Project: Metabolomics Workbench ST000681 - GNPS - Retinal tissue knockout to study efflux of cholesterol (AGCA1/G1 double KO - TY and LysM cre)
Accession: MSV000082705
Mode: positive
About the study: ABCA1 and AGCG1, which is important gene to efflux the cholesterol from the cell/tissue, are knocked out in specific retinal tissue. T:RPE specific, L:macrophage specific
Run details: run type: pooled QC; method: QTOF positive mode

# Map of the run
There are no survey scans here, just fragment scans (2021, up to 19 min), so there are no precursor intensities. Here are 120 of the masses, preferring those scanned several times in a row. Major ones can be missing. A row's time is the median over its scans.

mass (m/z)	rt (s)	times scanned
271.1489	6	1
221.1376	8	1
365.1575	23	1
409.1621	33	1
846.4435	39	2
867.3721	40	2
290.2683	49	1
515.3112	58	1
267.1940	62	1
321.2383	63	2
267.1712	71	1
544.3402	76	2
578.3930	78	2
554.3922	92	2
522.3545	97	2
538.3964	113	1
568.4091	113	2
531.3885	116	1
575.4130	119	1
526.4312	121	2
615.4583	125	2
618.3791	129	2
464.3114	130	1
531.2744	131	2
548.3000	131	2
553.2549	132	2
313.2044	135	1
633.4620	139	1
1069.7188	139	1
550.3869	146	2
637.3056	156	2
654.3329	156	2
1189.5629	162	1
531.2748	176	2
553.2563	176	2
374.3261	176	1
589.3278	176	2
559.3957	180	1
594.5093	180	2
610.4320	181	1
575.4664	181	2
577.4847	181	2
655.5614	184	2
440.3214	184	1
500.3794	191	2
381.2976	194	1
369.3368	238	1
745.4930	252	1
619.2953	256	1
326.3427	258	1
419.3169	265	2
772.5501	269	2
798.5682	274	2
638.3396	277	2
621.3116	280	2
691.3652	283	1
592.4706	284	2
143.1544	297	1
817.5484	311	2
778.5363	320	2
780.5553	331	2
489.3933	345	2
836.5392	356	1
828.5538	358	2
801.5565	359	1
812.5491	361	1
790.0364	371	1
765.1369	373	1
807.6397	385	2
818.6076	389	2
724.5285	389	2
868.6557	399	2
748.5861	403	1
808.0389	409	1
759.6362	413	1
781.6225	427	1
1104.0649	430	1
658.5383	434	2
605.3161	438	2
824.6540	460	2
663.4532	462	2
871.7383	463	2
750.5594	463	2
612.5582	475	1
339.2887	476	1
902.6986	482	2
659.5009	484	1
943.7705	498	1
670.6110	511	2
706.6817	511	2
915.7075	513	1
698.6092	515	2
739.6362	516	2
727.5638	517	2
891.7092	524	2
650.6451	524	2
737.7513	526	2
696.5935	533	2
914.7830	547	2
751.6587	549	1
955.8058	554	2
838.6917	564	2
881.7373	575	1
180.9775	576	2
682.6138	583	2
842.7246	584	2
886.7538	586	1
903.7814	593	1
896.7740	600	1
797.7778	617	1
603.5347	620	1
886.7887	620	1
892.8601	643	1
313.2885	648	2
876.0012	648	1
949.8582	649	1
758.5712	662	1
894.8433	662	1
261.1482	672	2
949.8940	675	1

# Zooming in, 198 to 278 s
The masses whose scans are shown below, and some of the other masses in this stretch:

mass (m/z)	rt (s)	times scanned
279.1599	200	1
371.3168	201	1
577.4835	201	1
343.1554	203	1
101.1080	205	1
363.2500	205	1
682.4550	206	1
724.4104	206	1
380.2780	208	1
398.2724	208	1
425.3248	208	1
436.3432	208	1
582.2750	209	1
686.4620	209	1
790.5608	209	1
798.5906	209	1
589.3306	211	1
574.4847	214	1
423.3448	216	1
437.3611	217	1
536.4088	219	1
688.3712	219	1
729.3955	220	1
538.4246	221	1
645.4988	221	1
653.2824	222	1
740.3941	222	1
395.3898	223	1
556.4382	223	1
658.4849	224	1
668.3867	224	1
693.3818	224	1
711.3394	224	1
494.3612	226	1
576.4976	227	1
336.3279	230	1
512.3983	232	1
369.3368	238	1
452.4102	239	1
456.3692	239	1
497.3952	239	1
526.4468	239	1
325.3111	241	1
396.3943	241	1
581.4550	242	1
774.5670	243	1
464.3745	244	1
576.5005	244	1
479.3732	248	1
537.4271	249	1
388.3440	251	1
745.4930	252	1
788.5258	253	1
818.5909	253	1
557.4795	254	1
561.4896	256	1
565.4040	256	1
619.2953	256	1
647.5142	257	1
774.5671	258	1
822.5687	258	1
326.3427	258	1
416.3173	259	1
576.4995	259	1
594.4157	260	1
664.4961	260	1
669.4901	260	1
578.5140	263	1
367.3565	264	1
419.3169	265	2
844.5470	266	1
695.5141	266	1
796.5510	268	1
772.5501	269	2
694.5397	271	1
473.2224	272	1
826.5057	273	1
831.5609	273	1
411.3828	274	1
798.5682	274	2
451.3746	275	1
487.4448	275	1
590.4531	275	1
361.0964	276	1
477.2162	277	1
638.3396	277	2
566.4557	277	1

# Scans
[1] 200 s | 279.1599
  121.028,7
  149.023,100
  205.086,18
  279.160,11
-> Ion C16H23O4+, likely [M+H]+ of C16H22O4; structure open. Estimated probability 0.90. Likely class: Benzene and substituted derivatives.
Peak assignments:
- 121.028 C7H5O2+ loss of C9H18O2
- 149.023 C8H5O3+ loss of C8H18O
- 205.086 C12H13O3+ loss of C4H10O
- 279.160 C16H23O4+ (precursor)

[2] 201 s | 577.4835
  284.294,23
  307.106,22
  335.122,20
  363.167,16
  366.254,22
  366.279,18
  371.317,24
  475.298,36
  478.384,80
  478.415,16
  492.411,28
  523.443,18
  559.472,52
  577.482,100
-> Tentative composition C36H65O5+. A better scan would help confirm this.

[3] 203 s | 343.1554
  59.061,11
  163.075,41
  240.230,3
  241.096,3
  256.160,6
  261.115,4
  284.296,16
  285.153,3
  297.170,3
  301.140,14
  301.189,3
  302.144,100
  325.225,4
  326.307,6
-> Tentative composition C20H23O5+.

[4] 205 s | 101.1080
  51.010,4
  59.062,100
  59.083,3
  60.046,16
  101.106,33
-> Tentative composition C5H13N2+. Some main peaks are unassigned, so the spectrum may be mixed.

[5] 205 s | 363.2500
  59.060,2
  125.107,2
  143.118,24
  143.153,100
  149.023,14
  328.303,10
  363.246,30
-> Ranked ion formulas (unconfirmed): C17H35N2O6+, score 0.67. The first would be C17H34N2O6 as [M+H]+. If C17H35N2O6+: fragment formulas: 149.023 C8H5O3+, 143.153 C8H19N2+, 143.118 C7H15N2O+.

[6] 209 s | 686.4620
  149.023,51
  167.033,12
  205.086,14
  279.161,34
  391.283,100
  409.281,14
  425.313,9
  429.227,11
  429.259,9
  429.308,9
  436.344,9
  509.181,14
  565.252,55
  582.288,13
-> Tentative composition C40H64NO8+. Another ion of the same compound would help confirm this. Estimated probability 0.81.
Peak assignments:
- 149.023 C8H5O3+
- 167.033 C8H7O4+
- 205.086 C12H13O3+
- 391.283 C24H39O4+
- 409.281 C20H41O8+
- 429.227 C25H33O6+
- 436.344 C26H46NO4+

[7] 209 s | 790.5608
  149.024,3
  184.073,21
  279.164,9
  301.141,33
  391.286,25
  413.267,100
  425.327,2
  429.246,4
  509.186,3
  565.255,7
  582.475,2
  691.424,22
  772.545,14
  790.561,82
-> Tentatively the lipid PC 34:2;O2 (C42H80NO10P, [M+H]+). Estimated probability 0.58.
Peak assignments:
- 184.073 C5H15NO4P+
- 772.545 C42H79NO9P+ loss of H2O
- 790.561 C42H81NO10P+ (precursor)

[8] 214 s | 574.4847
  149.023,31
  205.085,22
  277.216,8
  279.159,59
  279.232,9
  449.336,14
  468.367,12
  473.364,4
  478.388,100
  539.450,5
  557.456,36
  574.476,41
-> Tentative composition C36H64NO4+. Estimated probability 0.65.
Peak assignments:
- 149.023 C8H5O3+
- 205.085 C12H13O3+
- 277.216 C18H29O2+
- 279.159 C16H23O4+
- 279.232 C18H31O2+
- 473.364 C30H49O4+ loss of C6H15N
- 478.388 C29H52NO4+ loss of C7H12
- 557.456 C36H61O4+ loss of NH3
- 574.476 C36H64NO4+ (precursor)

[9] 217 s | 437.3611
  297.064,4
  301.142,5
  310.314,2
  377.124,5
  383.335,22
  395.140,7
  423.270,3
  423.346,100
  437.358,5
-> Ranked ion formulas (unconfirmed): C27H49O4+, score 0.59. The first would be C27H48O4 as [M+H]+.

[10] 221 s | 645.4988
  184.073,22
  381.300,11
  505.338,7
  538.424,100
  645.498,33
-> Ion C35H70N2O6P+, likely [M+H]+ of C35H69N2O6P; structure open. Estimated probability 0.80. Likely class: Sphingolipids.
Peak assignments:
- 184.073 C5H15NO4P+
- 505.338 C25H50N2O6P+ loss of C10H20
- 538.424 C28H61NO6P+ loss of C7H9N
- 645.498 C35H70N2O6P+ (precursor)

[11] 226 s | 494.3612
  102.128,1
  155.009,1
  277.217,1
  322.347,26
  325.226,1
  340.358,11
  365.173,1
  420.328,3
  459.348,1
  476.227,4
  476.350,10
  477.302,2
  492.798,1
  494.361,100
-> Likely the lipid LPE O-20:1 (C25H52NO6P, [M+H]+). Estimated probability 0.88.
Peak assignments:
- 102.128 C6H16N+
- 322.347 C22H44N+ loss of C3H9O6P
- 340.358 C22H46NO+ loss of C3H7O5P
- 476.350 C25H51NO5P+ loss of H2O
- 494.361 C25H53NO6P+ (precursor)

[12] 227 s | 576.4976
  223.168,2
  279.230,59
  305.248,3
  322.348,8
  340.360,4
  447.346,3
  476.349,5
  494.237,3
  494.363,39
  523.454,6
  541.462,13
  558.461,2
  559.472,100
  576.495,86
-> Ion C36H66NO4+, likely [M+NH4]+ of C36H62O4; structure open. Estimated probability 0.95.
Peak assignments:
- 279.230 C18H31O2+
- 322.348 C22H44N+
- 523.454 C36H59O2+ loss of 2 H2O + NH3
- 541.462 C36H61O3+ loss of H2O + NH3
- 559.472 C36H63O4+ loss of NH3
- 576.495 C36H66NO4+ (precursor)

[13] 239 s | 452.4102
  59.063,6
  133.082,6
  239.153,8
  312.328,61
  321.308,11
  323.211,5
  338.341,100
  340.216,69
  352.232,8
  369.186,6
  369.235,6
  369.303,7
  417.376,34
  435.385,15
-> Tentative composition C28H54NO3+. Estimated probability 0.66.
Peak assignments:
- 312.328 C20H42NO+ loss of C8H12O2
- 338.341 C22H44NO+ loss of C6H10O2
- 435.385 C28H51O3+ loss of NH3

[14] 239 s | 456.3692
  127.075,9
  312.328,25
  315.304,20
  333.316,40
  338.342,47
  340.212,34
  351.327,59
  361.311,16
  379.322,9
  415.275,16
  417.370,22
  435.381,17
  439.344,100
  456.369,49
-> Ion formula C26H50NO5+; adduct and structure open. Estimated probability 0.99.
Peak assignments:
- 127.075 C7H11O2+
- 315.304 C23H39+
- 333.316 C23H41O+ loss of C3H9NO4
- 338.342 C22H44NO+ loss of C4H6O4
- 351.327 C23H43O2+ loss of C3H7NO3
- 361.311 C24H41O2+
- 379.322 C24H43O3+ loss of C2H7NO2
- 439.344 C26H47O5+ loss of NH3
- 456.369 C26H50NO5+ (precursor)

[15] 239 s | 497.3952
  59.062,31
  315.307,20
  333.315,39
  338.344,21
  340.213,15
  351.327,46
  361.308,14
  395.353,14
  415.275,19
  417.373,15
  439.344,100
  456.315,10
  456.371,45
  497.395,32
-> Ion formula C28H53N2O5+; adduct and structure open. Another ion of the same compound would help confirm this. Estimated probability 0.92.
Peak assignments:
- 333.315 C23H41O+ loss of C5H12N2O4
- 340.213 C18H30NO5+ loss of C10H23N
- 351.327 C23H43O2+ loss of C5H10N2O3
- 395.353 C25H47O3+ loss of C3H6N2O2
- 439.344 C26H47O5+ loss of C2H6N2
- 497.395 C28H53N2O5+ (precursor)

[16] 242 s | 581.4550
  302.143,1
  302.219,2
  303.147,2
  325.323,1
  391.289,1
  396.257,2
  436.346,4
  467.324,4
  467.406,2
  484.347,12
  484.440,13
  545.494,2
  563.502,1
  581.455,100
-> Ion formula C36H62NaO4+; adduct and structure open. Another ion of the same compound would help confirm this.

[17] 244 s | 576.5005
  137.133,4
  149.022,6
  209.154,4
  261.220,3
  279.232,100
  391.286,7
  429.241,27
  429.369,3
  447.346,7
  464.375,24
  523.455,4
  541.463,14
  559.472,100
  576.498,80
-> Ion formula C36H66NO4+; adduct and structure open. Estimated probability 1.00.
Peak assignments:
- 149.022 C8H5O3+
- 209.154 C13H21O2+
- 279.232 C18H31O2+
- 391.286 C24H39O4+ loss of C12H27N
- 447.346 C28H47O4+ loss of C8H19N
- 464.375 C28H50NO4+ loss of C8H16
- 541.463 C36H61O3+ loss of H2O + NH3
- 559.472 C36H63O4+ loss of NH3
- 576.498 C36H66NO4+ (precursor)

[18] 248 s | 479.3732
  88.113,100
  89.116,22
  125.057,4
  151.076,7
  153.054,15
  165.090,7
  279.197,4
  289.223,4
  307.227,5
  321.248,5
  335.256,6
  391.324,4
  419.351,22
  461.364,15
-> Neutral losses: C2H4O2 to 419.351. Fragments with one fitting formula: 88.113 C5H14N+.

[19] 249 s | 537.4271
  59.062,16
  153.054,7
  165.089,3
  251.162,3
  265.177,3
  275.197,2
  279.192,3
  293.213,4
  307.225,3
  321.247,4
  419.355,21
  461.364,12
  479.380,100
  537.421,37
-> Ranked ion formulas (unconfirmed): C31H57N2O5+, score 0.34.

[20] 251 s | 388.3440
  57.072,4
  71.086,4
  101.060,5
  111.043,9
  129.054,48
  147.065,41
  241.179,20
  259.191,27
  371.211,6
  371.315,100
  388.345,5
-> Ion formula C22H46NO4+; adduct and structure open. Estimated probability 1.00. Likely class: Fatty Acyls.
Peak assignments:
- 71.086 C5H11+
- 101.060 C5H9O2+
- 111.043 C6H7O2+
- 129.054 C6H9O3+
- 147.065 C6H11O4+
- 259.191 C14H27O4+ loss of C8H19N
- 371.315 C22H43O4+ loss of NH3
- 388.345 C22H46NO4+ (precursor)

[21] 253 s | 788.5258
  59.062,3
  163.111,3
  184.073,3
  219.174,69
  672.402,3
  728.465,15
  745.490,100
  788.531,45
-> Tentative composition C45H75NO8P+.

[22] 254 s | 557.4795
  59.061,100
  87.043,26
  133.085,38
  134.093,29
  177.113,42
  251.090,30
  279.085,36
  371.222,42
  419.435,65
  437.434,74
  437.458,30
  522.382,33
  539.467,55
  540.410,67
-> Neutral losses: H2O to 539.467. Fragments with one fitting formula: 87.043 C4H7O2+, 59.061 C2H7N2+.

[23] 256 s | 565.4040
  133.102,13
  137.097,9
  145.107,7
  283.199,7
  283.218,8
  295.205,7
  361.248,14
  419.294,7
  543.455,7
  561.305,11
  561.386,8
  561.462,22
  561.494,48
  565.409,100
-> Fragments with one fitting formula: 145.107 C5H13N4O+, 137.097 C9H13O+, 133.102 C10H13+.

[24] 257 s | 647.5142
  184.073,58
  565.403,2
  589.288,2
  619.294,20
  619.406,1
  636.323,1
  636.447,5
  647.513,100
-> [M+H]+ of SM 30:1;O2, C35H71N2O6P (rule-based lipid annotation). Only the total of carbons and double bonds is known.
Peak assignments:
- 184.073 C5H15NO4P+
- 647.513 C35H72N2O6P+ (precursor)

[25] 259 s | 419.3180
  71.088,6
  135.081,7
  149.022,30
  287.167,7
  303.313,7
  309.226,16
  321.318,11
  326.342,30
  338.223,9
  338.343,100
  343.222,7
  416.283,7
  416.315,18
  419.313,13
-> Tentative composition C26H43O4+. A better scan would help confirm this. Some main peaks are unassigned, so the spectrum may be mixed.

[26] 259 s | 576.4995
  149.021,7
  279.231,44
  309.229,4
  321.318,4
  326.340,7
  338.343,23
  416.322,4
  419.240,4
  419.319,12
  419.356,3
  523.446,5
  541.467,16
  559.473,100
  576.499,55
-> Ion formula C36H66NO4+; adduct and structure open. Estimated probability 1.00.
Peak assignments:
- 279.231 C18H31O2+
- 326.340 C21H44NO+
- 338.343 C22H44NO+
- 523.446 C36H59O2+ loss of 2 H2O + NH3
- 559.473 C36H63O4+ loss of NH3
- 576.499 C36H66NO4+ (precursor)

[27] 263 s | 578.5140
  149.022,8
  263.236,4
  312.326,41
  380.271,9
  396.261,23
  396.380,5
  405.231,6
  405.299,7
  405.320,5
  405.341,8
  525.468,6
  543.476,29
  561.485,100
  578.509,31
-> Tentative composition C36H68NO4+. Estimated probability 0.81.
Peak assignments:
- 149.022 C8H5O3+
- 263.236 C18H31O+
- 312.326 C20H42NO+
- 396.380 C25H50NO2+ loss of C11H18O2
- 525.468 C36H61O2+ loss of 2 H2O + NH3
- 543.476 C36H63O3+ loss of H2O + NH3
- 561.485 C36H65O4+ loss of NH3
- 578.509 C36H68NO4+ (precursor)

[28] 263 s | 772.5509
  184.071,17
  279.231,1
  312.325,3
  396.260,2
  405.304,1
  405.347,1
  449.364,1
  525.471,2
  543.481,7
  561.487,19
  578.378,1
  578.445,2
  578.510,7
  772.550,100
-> Tentatively the lipid PC 34:3;O (C42H78NO9P, [M+H]+). Estimated probability 0.66.
Peak assignments:
- 279.231 C18H31O2+
- 312.325 C20H42NO+
- 405.347 C23H50O3P+
- 449.364 C28H49O4+
- 561.487 C36H65O4+
- 578.378 C29H57NO8P+ loss of C13H22O
- 578.510 C36H68NO4+ loss of C6H11O5P
- 772.550 C42H79NO9P+ (precursor)

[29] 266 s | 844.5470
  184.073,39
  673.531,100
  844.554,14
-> Tentatively the lipid PC 38:6;O (C46H80NO9P, [M+Na]+). Another ion of the same compound would help confirm this. Estimated probability 0.64.

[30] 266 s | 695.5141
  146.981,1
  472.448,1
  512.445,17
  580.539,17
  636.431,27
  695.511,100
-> Lipid SM 32:2;O2 (C37H73N2O6P, [M+Na]+); chains and positions are not fixed. Estimated probability 0.96.
Peak assignments:
- 636.431 C34H64NNaO6P+ loss of C3H9N
- 695.511 C37H73N2NaO6P+ (precursor)

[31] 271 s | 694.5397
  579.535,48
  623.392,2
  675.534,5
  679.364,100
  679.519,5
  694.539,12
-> Tentative composition C37H77NO8P+. Some main peaks are unassigned, so the spectrum may be mixed.

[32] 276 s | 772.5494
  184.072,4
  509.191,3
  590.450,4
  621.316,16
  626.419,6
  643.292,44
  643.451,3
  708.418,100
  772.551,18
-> Tentative composition C42H79NO9P+. A better scan would help confirm this. Some main peaks are unassigned, so the spectrum may be mixed.

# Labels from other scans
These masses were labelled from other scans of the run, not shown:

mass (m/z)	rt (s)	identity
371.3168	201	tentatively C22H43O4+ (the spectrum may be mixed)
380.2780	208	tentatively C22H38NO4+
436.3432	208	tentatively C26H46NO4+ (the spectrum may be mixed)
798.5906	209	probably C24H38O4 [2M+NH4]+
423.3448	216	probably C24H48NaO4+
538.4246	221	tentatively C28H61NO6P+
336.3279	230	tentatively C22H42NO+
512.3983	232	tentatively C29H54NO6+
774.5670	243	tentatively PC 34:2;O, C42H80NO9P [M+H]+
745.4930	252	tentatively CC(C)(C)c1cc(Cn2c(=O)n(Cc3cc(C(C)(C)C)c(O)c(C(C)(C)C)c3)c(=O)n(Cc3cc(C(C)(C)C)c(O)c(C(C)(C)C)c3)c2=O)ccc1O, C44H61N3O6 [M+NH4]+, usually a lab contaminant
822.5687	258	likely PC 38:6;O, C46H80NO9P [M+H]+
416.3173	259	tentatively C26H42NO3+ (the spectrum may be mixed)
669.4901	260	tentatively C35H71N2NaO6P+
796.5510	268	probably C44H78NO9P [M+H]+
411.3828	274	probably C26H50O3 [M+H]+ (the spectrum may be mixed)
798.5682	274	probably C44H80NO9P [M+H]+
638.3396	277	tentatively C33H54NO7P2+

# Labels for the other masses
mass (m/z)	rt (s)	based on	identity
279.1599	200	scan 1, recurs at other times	probably C16H22O4 [M+H]+ (perhaps background, or a peak's tail)
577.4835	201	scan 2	tentatively C36H65O5+
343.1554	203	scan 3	tentatively C20H23O5+
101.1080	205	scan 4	tentatively C5H13N2+ (the spectrum may be mixed)
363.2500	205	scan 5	no label
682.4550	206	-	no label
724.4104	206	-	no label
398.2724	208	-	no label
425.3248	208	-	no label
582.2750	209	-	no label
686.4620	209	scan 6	tentatively C40H64NO8+
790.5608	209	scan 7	tentatively PC 34:2;O2, C42H80NO10P [M+H]+
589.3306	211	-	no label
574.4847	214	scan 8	tentatively C36H64NO4+
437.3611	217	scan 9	no label
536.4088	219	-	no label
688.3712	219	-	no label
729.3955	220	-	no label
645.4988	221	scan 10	probably C35H69N2O6P [M+H]+
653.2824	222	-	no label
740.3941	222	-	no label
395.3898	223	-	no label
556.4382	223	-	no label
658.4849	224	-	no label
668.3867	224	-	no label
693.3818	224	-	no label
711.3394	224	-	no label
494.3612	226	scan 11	likely LPE O-20:1, C25H52NO6P [M+H]+
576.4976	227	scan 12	probably C36H62O4 [M+NH4]+
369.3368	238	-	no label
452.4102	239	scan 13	tentatively C28H54NO3+
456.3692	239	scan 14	C26H50NO5+
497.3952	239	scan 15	probably C28H53N2O5+
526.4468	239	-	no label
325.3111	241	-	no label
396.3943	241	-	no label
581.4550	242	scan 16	probably C36H62NaO4+
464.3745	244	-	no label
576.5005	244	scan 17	C36H66NO4+
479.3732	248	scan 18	no label
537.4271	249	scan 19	no label
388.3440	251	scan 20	C22H46NO4+
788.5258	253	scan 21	tentatively C45H75NO8P+
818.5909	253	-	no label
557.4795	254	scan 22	no label
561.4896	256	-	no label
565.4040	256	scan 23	no label
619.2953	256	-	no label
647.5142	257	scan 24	SM 30:1;O2, C35H71N2O6P [M+H]+
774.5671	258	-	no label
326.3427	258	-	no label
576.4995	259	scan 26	C36H66NO4+
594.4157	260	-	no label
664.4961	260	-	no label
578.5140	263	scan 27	tentatively C36H68NO4+
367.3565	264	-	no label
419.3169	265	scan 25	tentatively C26H43O4+ (the spectrum may be mixed)
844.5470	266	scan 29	tentatively PC 38:6;O, C46H80NO9P [M+Na]+
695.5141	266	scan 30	SM 32:2;O2, C37H73N2O6P [M+Na]+
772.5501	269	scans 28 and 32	tentatively PC 34:3;O, C42H78NO9P [M+H]+
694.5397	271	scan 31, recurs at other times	tentatively C37H77NO8P+ (the spectrum may be mixed) (perhaps background, or a peak's tail)
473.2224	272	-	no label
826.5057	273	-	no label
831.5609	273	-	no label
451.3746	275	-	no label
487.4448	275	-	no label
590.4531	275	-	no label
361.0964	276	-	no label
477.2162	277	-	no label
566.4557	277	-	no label